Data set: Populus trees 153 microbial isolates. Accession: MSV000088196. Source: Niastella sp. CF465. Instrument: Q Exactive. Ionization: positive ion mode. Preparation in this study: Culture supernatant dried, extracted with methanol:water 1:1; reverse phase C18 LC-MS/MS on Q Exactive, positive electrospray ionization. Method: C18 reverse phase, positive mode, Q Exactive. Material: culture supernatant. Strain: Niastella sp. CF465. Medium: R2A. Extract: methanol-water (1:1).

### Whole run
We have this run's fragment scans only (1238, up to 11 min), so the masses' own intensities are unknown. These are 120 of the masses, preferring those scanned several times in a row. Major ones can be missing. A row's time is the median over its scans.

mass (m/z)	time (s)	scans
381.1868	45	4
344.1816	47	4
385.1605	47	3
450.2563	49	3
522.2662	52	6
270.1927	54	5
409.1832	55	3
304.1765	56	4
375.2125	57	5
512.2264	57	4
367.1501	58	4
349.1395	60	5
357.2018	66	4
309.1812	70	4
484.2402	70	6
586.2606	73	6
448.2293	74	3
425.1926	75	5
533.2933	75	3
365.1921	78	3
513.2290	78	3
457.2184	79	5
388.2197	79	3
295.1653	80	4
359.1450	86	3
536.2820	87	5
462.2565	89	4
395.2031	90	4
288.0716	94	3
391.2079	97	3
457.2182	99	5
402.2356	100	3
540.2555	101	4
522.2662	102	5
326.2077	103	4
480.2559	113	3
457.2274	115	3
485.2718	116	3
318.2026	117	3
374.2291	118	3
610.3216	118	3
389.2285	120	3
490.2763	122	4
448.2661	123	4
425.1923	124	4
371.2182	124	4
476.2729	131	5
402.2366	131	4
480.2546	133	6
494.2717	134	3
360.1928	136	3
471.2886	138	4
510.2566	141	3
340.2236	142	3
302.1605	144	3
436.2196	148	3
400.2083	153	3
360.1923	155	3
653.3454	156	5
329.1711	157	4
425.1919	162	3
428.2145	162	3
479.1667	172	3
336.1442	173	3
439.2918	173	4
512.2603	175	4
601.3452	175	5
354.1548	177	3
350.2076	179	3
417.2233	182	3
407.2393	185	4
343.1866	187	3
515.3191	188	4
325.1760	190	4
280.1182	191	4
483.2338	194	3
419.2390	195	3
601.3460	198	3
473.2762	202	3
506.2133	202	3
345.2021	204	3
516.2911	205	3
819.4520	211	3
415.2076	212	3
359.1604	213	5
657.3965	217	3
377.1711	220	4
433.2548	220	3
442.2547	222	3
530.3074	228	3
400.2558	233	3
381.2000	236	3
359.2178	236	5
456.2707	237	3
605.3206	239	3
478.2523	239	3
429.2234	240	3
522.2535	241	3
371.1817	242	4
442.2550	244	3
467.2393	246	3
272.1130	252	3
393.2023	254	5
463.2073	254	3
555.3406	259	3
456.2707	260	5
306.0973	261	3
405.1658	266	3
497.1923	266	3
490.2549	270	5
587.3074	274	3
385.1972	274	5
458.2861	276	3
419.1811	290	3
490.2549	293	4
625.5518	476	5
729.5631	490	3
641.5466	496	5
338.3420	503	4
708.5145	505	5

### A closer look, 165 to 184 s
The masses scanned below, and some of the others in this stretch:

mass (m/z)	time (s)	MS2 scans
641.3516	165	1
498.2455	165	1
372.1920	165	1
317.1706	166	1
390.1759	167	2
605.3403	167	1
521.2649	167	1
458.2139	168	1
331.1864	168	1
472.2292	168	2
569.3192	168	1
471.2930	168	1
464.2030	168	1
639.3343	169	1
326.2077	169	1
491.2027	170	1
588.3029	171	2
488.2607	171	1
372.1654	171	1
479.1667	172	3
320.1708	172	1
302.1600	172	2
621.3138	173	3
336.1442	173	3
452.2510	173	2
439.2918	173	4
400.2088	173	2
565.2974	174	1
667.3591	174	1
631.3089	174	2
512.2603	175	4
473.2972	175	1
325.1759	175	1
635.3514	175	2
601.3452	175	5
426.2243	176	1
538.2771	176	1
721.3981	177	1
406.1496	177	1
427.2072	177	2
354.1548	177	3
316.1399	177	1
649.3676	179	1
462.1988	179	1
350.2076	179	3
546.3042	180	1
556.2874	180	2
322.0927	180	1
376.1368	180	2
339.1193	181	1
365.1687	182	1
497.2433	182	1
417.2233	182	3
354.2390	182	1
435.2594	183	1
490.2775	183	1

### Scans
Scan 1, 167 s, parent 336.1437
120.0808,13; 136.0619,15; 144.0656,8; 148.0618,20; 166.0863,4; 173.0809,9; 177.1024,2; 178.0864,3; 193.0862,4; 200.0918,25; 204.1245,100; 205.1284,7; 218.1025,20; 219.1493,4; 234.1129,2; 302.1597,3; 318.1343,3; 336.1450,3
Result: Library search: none. No formula scored well. Small ions: 148.0618 C6H6N5+, 144.0656 C6H10NO3+, 136.0619 C5H6N5+.

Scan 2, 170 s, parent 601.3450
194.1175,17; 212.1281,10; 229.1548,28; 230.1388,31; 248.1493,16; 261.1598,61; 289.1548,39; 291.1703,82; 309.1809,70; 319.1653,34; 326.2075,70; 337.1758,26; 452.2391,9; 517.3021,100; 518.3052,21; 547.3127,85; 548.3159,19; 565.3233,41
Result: Likely formula C28H48N4O10 ([M+H]+, ion C28H49N4O10+).
Assigned peaks:
m/z 194.1175 C11H16NO2+
m/z 212.1281 C11H18NO3+
m/z 229.1548 C11H21N2O3+
m/z 230.1388 C11H20NO4+
m/z 248.1493 C11H22NO5+
m/z 261.1598 C15H21N2O2+
m/z 289.1548 C16H21N2O3+
m/z 291.1703 C16H23N2O3+
m/z 309.1809 C16H25N2O4+
m/z 319.1653 C17H23N2O4+
m/z 326.2075 C16H28N3O4+
m/z 337.1758 C17H25N2O5+
m/z 452.2391 C22H34N3O7+
m/z 547.3127 C28H43N4O7+ (loss of 3 H2O)
m/z 565.3233 C28H45N4O8+ (loss of 2 H2O)

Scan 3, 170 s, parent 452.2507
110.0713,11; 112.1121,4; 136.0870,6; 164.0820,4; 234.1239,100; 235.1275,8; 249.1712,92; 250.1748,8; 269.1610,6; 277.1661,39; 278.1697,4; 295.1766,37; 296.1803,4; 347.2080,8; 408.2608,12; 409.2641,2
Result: Tentative composition C21H34N5O6+.
Assigned peaks:
m/z 110.0713 C5H8N3+
m/z 136.0870 C7H10N3+
m/z 164.0820 C8H10N3O+
m/z 234.1239 C12H16N3O2+
m/z 249.1712 C13H21N4O+
m/z 269.1610 C12H21N4O3+
m/z 277.1661 C14H21N4O2+
m/z 295.1766 C14H23N4O3+
m/z 347.2080 C18H27N4O3+
m/z 408.2608 C20H34N5O4+ (loss of CO2)

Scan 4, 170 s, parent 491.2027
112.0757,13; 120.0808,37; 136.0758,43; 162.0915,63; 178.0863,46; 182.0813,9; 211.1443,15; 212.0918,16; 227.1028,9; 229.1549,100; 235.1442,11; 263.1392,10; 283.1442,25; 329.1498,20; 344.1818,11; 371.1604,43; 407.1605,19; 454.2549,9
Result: Likely formula C24H30N2O9 ([M+H]+, ion C24H31N2O9+).
Assigned peaks:
m/z 112.0757 C6H10NO+
m/z 136.0758 C8H10NO+
m/z 162.0915 C10H12NO+
m/z 178.0863 C10H12NO2+
m/z 182.0813 C9H12NO3+
m/z 211.1443 C11H19N2O2+
m/z 212.0918 C10H14NO4+
m/z 227.1028 C10H15N2O4+
m/z 229.1549 C11H21N2O3+
m/z 235.1442 C13H19N2O2+
m/z 263.1392 C14H19N2O3+
m/z 283.1442 C17H19N2O2+
m/z 329.1498 C18H21N2O4+
m/z 371.1604 C20H23N2O5+
m/z 407.1605 C23H23N2O5+

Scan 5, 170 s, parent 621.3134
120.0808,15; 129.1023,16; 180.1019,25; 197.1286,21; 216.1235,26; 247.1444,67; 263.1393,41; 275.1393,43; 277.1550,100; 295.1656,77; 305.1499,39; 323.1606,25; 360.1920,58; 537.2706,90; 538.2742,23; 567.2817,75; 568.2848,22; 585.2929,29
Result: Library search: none. Candidate ion formulas, none certain: C30H45N4O10+ 0.13. Mass differences fit 2 H2O to 585.2929, 3 H2O to 567.2817.

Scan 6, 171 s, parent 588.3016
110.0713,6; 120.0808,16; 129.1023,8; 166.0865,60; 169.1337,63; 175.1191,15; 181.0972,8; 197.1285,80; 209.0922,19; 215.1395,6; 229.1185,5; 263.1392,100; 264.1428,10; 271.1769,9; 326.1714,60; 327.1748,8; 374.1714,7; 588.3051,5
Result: Likely CC(C)C(NC(=O)C1CCCN1)C(=O)NC(CCC(=O)O)C(=O)N1CCCC1C(=O)NC(Cc1ccccc1)C(=O)O or a close isomer (C29H41N5O8, [M+H]+). Likely class: Polypeptides.
Assigned peaks:
m/z 110.0713 C5H8N3+
m/z 166.0865 C9H12NO2+
m/z 169.1337 C9H17N2O+
m/z 175.1191 C6H15N4O2+
m/z 181.0972 C9H13N2O2+
m/z 197.1285 C10H17N2O2+
m/z 209.0922 C10H13N2O3+
m/z 215.1395 C10H19N2O3+
m/z 229.1185 C10H17N2O4+
m/z 263.1392 C14H19N2O3+
m/z 271.1769 C12H23N4O3+
m/z 326.1714 C15H24N3O5+
m/z 374.1714 C19H24N3O5+
m/z 588.3051 precursor

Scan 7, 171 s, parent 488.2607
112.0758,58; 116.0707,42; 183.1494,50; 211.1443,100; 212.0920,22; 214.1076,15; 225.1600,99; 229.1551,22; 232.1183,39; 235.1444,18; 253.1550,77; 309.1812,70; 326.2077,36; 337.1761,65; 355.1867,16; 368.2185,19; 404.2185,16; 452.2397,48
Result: Likely formula C22H37N3O9 ([M+H]+, ion C22H38N3O9+). Likely class: Carboxylic acids and derivatives.
Assigned peaks:
m/z 112.0758 C6H10NO+
m/z 116.0707 C5H10NO2+
m/z 183.1494 C10H19N2O+
m/z 211.1443 C11H19N2O2+
m/z 212.0920 C10H14NO4+
m/z 214.1076 C10H16NO4+
m/z 225.1600 C12H21N2O2+
m/z 229.1551 C11H21N2O3+
m/z 232.1183 C10H18NO5+
m/z 235.1444 C13H19N2O2+
m/z 253.1550 C13H21N2O3+
m/z 309.1812 C16H25N2O4+
m/z 326.2077 C16H28N3O4+
m/z 337.1761 C17H25N2O5+
m/z 355.1867 C17H27N2O6+
m/z 368.2185 C18H30N3O5+
m/z 404.2185 C21H30N3O5+
m/z 452.2397 C22H34N3O7+ (loss of 2 H2O)

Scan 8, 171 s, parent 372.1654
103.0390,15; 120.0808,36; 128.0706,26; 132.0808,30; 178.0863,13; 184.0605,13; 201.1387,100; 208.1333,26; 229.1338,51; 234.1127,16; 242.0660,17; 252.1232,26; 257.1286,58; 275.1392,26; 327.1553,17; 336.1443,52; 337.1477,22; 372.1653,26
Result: Likely formula C17H25NO8 ([M+H]+, ion C17H26NO8+).
Assigned peaks:
m/z 103.0390 C4H7O3+
m/z 128.0706 C6H10NO2+
m/z 132.0808 C9H10N+
m/z 178.0863 C10H12NO2+
m/z 184.0605 C8H10NO4+
m/z 208.1333 C12H18NO2+
m/z 234.1127 C13H16NO3+
m/z 242.0660 C10H12NO6+
m/z 252.1232 C13H18NO4+
m/z 336.1443 C17H22NO6+ (loss of 2 H2O)
m/z 372.1653 precursor

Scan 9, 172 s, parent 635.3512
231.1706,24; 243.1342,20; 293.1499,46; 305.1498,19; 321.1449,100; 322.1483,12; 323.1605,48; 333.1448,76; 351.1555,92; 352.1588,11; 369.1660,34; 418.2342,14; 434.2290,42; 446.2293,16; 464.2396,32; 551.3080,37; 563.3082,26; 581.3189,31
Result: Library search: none. No formula scored well. Mass differences fit 3 H2O to 581.3189.

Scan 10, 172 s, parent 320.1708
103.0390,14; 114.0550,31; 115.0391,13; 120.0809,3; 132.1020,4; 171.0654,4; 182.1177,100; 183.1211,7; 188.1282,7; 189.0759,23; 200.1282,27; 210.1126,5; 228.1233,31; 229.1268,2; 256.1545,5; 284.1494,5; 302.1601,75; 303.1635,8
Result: Likely formula C14H25NO7 ([M+H]+, ion C14H26NO7+). Likely class: Carboxylic acids and derivatives.
Assigned peaks:
m/z 103.0390 C4H7O3+
m/z 114.0550 C5H8NO2+
m/z 115.0391 C5H7O3+
m/z 182.1177 C10H16NO2+
m/z 188.1282 C9H18NO3+
m/z 189.0759 C8H13O5+
m/z 200.1282 C10H18NO3+
m/z 210.1126 C11H16NO3+
m/z 228.1233 C11H18NO4+ (loss of C3H8O3)
m/z 256.1545 C13H22NO4+ (loss of CH2O2 + H2O)
m/z 284.1494 C14H22NO5+ (loss of 2 H2O)
m/z 302.1601 C14H24NO6+ (loss of H2O)

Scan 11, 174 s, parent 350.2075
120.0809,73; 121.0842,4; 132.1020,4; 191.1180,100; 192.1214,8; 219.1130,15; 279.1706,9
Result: Tentatively Ala-Phe-Leu, CC(C)CC(NC(=O)C(Cc1ccccc1)NC(=O)C(C)N)C(=O)O or a related isomer (C18H27N3O4, [M+H]+).
Assigned peaks:
m/z 132.1020 C6H14NO2+
m/z 191.1180 C11H15N2O+
m/z 219.1130 C12H15N2O2+
m/z 279.1706 C15H23N2O3+ (loss of C3H5NO)
Chance of each structure for C18H27N3O4 [M+H]+:
Ala-Phe-Leu, CC(C)CC(NC(=O)C(Cc1ccccc1)NC(=O)C(C)N)C(=O)O, p=11%
Ala-Phe-Ile, CCC(C)C(NC(=O)C(Cc1ccccc1)NC(=O)C(C)N)C(=O)O, p=6%
not listed, p=83%

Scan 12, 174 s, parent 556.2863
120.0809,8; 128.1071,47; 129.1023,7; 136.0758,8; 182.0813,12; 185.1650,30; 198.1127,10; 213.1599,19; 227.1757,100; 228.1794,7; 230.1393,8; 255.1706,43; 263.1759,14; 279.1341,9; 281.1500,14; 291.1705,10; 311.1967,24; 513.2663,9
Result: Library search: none. Candidate ion formulas, none certain: C26H42N3O10+ 0.22. Small ions: 136.0758 C8H10NO+, 128.1071 C7H14NO+.

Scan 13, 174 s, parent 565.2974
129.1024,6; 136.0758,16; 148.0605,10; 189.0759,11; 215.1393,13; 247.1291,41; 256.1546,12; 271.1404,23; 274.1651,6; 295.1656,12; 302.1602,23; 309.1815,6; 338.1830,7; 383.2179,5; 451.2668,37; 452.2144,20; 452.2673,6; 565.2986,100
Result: Likely formula C26H40N6O8 ([M+H]+, ion C26H41N6O8+).
Assigned peaks:
m/z 136.0758 C8H10NO+
m/z 148.0605 C5H10NO4+
m/z 189.0759 C8H13O5+
m/z 215.1393 C10H19N2O3+
m/z 247.1291 C10H19N2O5+
m/z 256.1546 C13H22NO4+
m/z 271.1404 C11H19N4O4+
m/z 274.1651 C13H24NO5+
m/z 295.1656 C15H23N2O4+
m/z 338.1830 C15H24N5O4+
m/z 451.2668 C21H35N6O5+
m/z 452.2144 C20H30N5O7+
m/z 565.2986 precursor

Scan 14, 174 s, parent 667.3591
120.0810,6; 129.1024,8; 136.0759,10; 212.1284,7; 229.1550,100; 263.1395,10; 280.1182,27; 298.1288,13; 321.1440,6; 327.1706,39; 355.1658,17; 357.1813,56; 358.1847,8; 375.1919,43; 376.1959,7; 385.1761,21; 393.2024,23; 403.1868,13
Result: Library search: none. Candidate ion formulas, none certain: C37H51N2O9+ 0.21. Small ions: 136.0759 C8H10NO+.

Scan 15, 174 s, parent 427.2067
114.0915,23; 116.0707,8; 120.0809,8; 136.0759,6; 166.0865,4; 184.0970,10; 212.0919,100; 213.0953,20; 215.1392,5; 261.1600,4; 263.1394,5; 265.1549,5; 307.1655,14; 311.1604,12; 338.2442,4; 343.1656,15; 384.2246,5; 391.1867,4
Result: Likely formula C20H30N2O8 ([M+H]+, ion C20H31N2O8+).
Assigned peaks:
m/z 114.0915 C6H12NO+
m/z 116.0707 C5H10NO2+
m/z 136.0759 C8H10NO+
m/z 184.0970 C9H14NO3+
m/z 212.0919 C10H14NO4+
m/z 215.1392 C10H19N2O3+
m/z 261.1600 C15H21N2O2+
m/z 263.1394 C14H19N2O3+
m/z 265.1549 C14H21N2O3+
m/z 307.1655 C16H23N2O4+
m/z 311.1604 C15H23N2O5+
m/z 343.1656 C19H23N2O4+
m/z 391.1867 C20H27N2O6+ (loss of 2 H2O)

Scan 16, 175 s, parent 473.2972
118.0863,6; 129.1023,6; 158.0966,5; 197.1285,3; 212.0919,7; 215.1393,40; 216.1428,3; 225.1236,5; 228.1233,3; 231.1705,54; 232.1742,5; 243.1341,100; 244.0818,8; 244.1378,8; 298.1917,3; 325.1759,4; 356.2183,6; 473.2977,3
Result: Likely formula C22H40N4O7 ([M+H]+, ion C22H41N4O7+).
Assigned peaks:
m/z 118.0863 C5H12NO2+
m/z 158.0966 C11H12N+
m/z 212.0919 C10H14NO4+
m/z 215.1393 C10H19N2O3+
m/z 225.1236 C11H17N2O3+
m/z 231.1705 C11H23N2O3+
m/z 243.1341 C11H19N2O4+
m/z 244.0818 C10H14NO6+
m/z 356.2183 C17H30N3O5+
m/z 473.2977 precursor

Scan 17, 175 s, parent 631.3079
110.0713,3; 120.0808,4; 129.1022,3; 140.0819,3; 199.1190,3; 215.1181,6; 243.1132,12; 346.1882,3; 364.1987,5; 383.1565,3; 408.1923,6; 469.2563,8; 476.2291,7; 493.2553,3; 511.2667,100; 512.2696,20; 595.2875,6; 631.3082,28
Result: Tentative composition C30H43N6O9+.
Assigned peaks:
m/z 215.1181 C13H15N2O+
m/z 243.1132 C14H15N2O2+
m/z 364.1987 C17H26N5O4+
m/z 408.1923 C23H26N3O4+
m/z 469.2563 C24H33N6O4+
m/z 476.2291 C25H34NO8+
m/z 595.2875 C30H39N6O7+ (loss of 2 H2O)
m/z 631.3082 precursor

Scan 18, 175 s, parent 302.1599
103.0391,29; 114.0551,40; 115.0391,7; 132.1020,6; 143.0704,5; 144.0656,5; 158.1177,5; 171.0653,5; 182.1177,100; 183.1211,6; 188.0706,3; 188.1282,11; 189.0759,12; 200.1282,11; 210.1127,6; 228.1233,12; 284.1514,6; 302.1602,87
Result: Elutes with scan 10, and the two masses fit one molecule, C14H25NO7, as [M+H]+ there and [M+H-H2O]+ here. That would make the ion C14H24NO6+.
Assigned peaks:
m/z 103.0391 C4H7O3+
m/z 114.0551 C5H8NO2+
m/z 115.0391 C5H7O3+
m/z 132.1020 C6H14NO2+
m/z 143.0704 C7H11O3+
m/z 144.0656 C6H10NO3+
m/z 158.1177 C8H16NO2+
m/z 171.0653 C8H11O4+
m/z 182.1177 C10H16NO2+
m/z 188.1282 C9H18NO3+
m/z 189.0759 C8H13O5+
m/z 200.1282 C10H18NO3+
m/z 210.1127 C11H16NO3+ (loss of C3H8O3)
m/z 228.1233 C11H18NO4+ (loss of C3H6O2)
m/z 302.1602 precursor

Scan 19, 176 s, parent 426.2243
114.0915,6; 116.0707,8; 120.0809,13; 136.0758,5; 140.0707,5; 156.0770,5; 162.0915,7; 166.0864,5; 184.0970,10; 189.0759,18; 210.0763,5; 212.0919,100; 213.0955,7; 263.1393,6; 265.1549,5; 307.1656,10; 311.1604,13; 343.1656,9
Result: Tentative composition C20H32N3O7+. This ion alone may not settle the call.
Assigned peaks:
m/z 114.0915 C6H12NO+
m/z 116.0707 C5H10NO2+
m/z 136.0758 C8H10NO+
m/z 140.0707 C7H10NO2+
m/z 156.0770 C6H10N3O2+
m/z 162.0915 C10H12NO+
m/z 166.0864 C9H12NO2+
m/z 184.0970 C9H14NO3+
m/z 189.0759 C8H13O5+
m/z 210.0763 C10H12NO4+
m/z 212.0919 C10H14NO4+
m/z 263.1393 C14H19N2O3+
m/z 265.1549 C14H21N2O3+
m/z 307.1656 C16H23N2O4+
m/z 311.1604 C15H23N2O5+
m/z 343.1656 C19H23N2O4+

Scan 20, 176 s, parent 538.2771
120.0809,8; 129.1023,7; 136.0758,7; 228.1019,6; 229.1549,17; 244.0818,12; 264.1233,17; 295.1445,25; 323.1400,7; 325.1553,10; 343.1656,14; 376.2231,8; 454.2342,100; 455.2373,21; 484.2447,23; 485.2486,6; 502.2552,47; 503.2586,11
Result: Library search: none. No formula scored well. Mass differences fit 2 H2O to 502.2552, 3 H2O to 484.2447. Small ions: 136.0758 C8H10NO+.

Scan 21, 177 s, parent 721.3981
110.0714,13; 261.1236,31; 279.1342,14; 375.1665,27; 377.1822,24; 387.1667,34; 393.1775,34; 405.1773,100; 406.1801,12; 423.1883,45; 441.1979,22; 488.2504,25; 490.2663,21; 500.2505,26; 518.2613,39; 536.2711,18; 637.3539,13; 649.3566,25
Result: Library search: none. Candidate ion formulas, none certain: C31H57N6O13+ 0.08. Small ions: 110.0714 C5H8N3+.

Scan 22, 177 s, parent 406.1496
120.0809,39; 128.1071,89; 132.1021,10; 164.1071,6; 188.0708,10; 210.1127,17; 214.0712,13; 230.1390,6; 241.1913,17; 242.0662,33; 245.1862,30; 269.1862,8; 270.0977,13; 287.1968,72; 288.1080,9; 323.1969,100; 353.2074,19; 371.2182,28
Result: Tentative composition C20H24NO8+. A better scan would help confirm this. Much of the strong signal is not assigned to this ion.

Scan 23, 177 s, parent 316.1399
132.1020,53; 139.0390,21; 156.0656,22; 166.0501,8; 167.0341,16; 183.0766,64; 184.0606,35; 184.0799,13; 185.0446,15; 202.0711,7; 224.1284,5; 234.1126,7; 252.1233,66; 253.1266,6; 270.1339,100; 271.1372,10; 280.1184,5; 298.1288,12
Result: Likely formula C14H21NO7 ([M+H]+, ion C14H22NO7+). Likely class: Carboxylic acids and derivatives.
Assigned peaks:
m/z 132.1020 C6H14NO2+
m/z 139.0390 C7H7O3+
m/z 156.0656 C7H10NO3+
m/z 166.0501 C8H8NO3+
m/z 167.0341 C8H7O4+
m/z 184.0606 C8H10NO4+
m/z 185.0446 C8H9O5+
m/z 202.0711 C8H12NO5+
m/z 224.1284 C12H18NO3+ (loss of C2H4O4)
m/z 234.1126 C13H16NO3+
m/z 252.1233 C13H18NO4+ (loss of CH2O2 + H2O)
m/z 270.1339 C13H20NO5+ (loss of CH2O2)
m/z 280.1184 C14H18NO5+ (loss of 2 H2O)
m/z 298.1288 C14H20NO6+ (loss of H2O)

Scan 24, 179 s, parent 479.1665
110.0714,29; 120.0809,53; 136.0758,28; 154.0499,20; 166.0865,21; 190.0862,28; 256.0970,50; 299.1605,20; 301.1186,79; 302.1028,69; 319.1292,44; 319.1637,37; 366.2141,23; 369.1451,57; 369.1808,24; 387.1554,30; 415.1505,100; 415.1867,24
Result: Tentative composition C22H27N2O10+.
Assigned peaks:
m/z 136.0758 C8H10NO+
m/z 154.0499 C7H8NO3+
m/z 166.0865 C9H12NO2+
m/z 190.0862 C11H12NO2+
m/z 256.0970 C15H14NO3+
m/z 299.1605 C14H23N2O5+
m/z 301.1186 C16H17N2O4+
m/z 302.1028 C16H16NO5+
m/z 319.1292 C16H19N2O5+
m/z 369.1451 C20H21N2O5+
m/z 387.1554 C20H23N2O6+ (loss of C2H4O4)
m/z 415.1505 C21H23N2O7+ (loss of CH2O2 + H2O)

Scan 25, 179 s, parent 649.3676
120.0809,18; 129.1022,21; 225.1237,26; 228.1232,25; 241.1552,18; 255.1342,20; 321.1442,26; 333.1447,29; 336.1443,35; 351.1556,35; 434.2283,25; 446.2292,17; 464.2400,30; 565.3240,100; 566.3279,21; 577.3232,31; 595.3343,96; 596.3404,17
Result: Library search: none. No formula scored well.

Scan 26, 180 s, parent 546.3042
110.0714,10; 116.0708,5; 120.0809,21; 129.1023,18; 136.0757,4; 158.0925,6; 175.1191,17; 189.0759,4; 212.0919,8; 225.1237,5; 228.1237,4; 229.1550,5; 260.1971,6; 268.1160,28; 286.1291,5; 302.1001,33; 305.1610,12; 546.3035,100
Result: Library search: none. No formula scored well. Small ions: 158.0925 C6H12N3O2+, 136.0757 C8H10NO+, 116.0708 C5H10NO2+, 110.0714 C5H8N3+.

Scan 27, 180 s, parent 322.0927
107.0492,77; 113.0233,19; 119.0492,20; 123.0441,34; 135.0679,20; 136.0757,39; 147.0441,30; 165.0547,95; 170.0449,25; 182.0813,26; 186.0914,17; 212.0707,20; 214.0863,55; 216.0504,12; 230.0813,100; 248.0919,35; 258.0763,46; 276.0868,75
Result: Composition C15H16NO7+; not identified further. Likely class: Carboxylic acids and derivatives.
Assigned peaks:
m/z 107.0492 C7H7O+
m/z 113.0233 C5H5O3+
m/z 119.0492 C8H7O+
m/z 123.0441 C7H7O2+
m/z 135.0679 C8H9NO+•
m/z 136.0757 C8H10NO+
m/z 147.0441 C9H7O2+
m/z 165.0547 C9H9O3+
m/z 170.0449 C7H8NO4+
m/z 182.0813 C9H12NO3+
m/z 186.0914 C12H12NO+
m/z 212.0707 C13H10NO2+
m/z 214.0863 C13H12NO2+
m/z 216.0504 C8H10NO6+
m/z 230.0813 C13H12NO3+ (loss of C2H4O4)
m/z 248.0919 C13H14NO4+ (loss of C2H2O3)
m/z 258.0763 C14H12NO4+ (loss of CH2O2 + H2O)
m/z 276.0868 C14H14NO5+ (loss of CH2O2)

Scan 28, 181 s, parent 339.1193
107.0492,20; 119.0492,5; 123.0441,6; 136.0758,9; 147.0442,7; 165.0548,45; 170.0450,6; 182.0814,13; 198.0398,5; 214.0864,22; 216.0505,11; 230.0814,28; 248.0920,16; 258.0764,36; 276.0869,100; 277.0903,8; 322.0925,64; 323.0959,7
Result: Likely formula C15H15NO7 ([M+NH4]+, ion C15H19N2O7+). Likely class: Carboxylic acids and derivatives.
Assigned peaks:
m/z 107.0492 C7H7O+
m/z 119.0492 C8H7O+
m/z 123.0441 C7H7O2+
m/z 136.0758 C8H10NO+
m/z 147.0442 C9H7O2+
m/z 165.0548 C9H9O3+
m/z 170.0450 C7H8NO4+
m/z 182.0814 C9H12NO3+
m/z 198.0398 C8H8NO5+
m/z 214.0864 C13H12NO2+
m/z 216.0505 C8H10NO6+
m/z 230.0814 C13H12NO3+
m/z 248.0920 C13H14NO4+ (loss of C2H5NO3)
m/z 258.0764 C14H12NO4+
m/z 276.0869 C14H14NO5+ (loss of CH5NO2)
m/z 322.0925 C15H16NO7+ (loss of NH3)

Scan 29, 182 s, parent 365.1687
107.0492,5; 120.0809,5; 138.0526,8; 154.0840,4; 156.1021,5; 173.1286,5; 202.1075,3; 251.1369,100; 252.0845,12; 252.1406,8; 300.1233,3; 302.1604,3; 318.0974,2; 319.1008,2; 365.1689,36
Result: Likely formula C16H26N2O6 ([M+Na]+, ion C16H26N2NaO6+).
Assigned peaks:
m/z 107.0492 C7H7O+
m/z 138.0526 C5H9NNaO2+
m/z 154.0840 C6H13NNaO2+
m/z 156.1021 C8H14NO2+
m/z 173.1286 C8H17N2O2+
m/z 251.1369 C11H20N2NaO3+
m/z 252.0845 C10H15NNaO5+
m/z 365.1689 precursor

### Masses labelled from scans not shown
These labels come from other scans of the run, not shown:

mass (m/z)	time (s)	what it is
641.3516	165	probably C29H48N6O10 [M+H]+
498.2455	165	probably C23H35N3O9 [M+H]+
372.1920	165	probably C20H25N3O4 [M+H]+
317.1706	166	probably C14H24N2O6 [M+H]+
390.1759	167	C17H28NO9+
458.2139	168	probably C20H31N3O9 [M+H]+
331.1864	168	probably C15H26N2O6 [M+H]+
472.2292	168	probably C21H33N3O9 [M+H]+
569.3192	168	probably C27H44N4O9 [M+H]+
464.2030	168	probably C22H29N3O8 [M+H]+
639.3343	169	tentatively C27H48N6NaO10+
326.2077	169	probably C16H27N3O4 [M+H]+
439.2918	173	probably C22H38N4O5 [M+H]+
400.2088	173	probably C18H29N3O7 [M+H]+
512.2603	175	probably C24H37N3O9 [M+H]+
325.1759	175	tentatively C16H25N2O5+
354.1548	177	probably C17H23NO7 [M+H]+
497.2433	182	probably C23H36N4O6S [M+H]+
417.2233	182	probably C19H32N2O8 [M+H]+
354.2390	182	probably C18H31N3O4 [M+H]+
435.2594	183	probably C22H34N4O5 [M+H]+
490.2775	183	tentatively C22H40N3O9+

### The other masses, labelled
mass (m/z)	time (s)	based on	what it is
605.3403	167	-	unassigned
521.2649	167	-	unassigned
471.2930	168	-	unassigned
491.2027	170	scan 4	probably C24H30N2O9 [M+H]+
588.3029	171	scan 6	likely CC(C)C(NC(=O)C1CCCN1)C(=O)NC(CCC(=O)O)C(=O)N1CCCC1C(=O)NC(Cc1ccccc1)C(=O)O or an isomer, C29H41N5O8 [M+H]+
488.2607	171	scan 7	probably C22H37N3O9 [M+H]+
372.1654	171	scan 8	probably C17H25NO8 [M+H]+
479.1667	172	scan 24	tentatively C22H27N2O10+
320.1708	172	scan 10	probably C14H25NO7 [M+H]+
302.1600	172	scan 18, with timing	probably [M+H-H2O]+ of the molecule that gives 320.1708 (C14H25NO7)
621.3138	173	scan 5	unassigned
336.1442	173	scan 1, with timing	probably [M+H-H2O]+ of the molecule that gives 354.1548 (C17H23NO7)
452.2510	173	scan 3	tentatively C21H34N5O6+
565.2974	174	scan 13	probably C26H40N6O8 [M+H]+
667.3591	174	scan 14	unassigned
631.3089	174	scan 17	tentatively C30H43N6O9+
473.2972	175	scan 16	probably C22H40N4O7 [M+H]+
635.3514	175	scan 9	unassigned
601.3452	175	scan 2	probably C28H48N4O10 [M+H]+
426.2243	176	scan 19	tentatively C20H32N3O7+
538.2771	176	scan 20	unassigned
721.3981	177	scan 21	unassigned
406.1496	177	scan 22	tentatively C20H24NO8+ (the spectrum may be mixed)
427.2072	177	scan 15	probably C20H30N2O8 [M+H]+
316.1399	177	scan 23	probably C14H21NO7 [M+H]+
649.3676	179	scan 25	unassigned
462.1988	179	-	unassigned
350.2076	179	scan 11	tentatively Ala-Phe-Leu or an isomer, C18H27N3O4 [M+H]+
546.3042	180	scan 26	unassigned
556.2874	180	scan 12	unassigned
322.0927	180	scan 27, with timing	probably [M+H]+ of the molecule that gives 339.1193 (C15H15NO7)
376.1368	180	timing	probably [M+Na]+ of the molecule that gives 354.1548 (C17H23NO7)
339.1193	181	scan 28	probably C15H15NO7 [M+NH4]+
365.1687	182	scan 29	probably C16H26N2O6 [M+Na]+

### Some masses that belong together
- At 172 s, 2 masses probably come from one molecule, C14H25NO7: 320.1708 [M+H]+ and 302.1600 [M+H-H2O]+.
- At 177 s, 3 masses probably come from one molecule, C17H23NO7: 354.1548 [M+H]+, 376.1368 [M+Na]+ and 336.1442 [M+H-H2O]+.
- At 181 s, 2 masses probably come from one molecule, C15H15NO7: 339.1193 [M+NH4]+ and 322.0927 [M+H]+.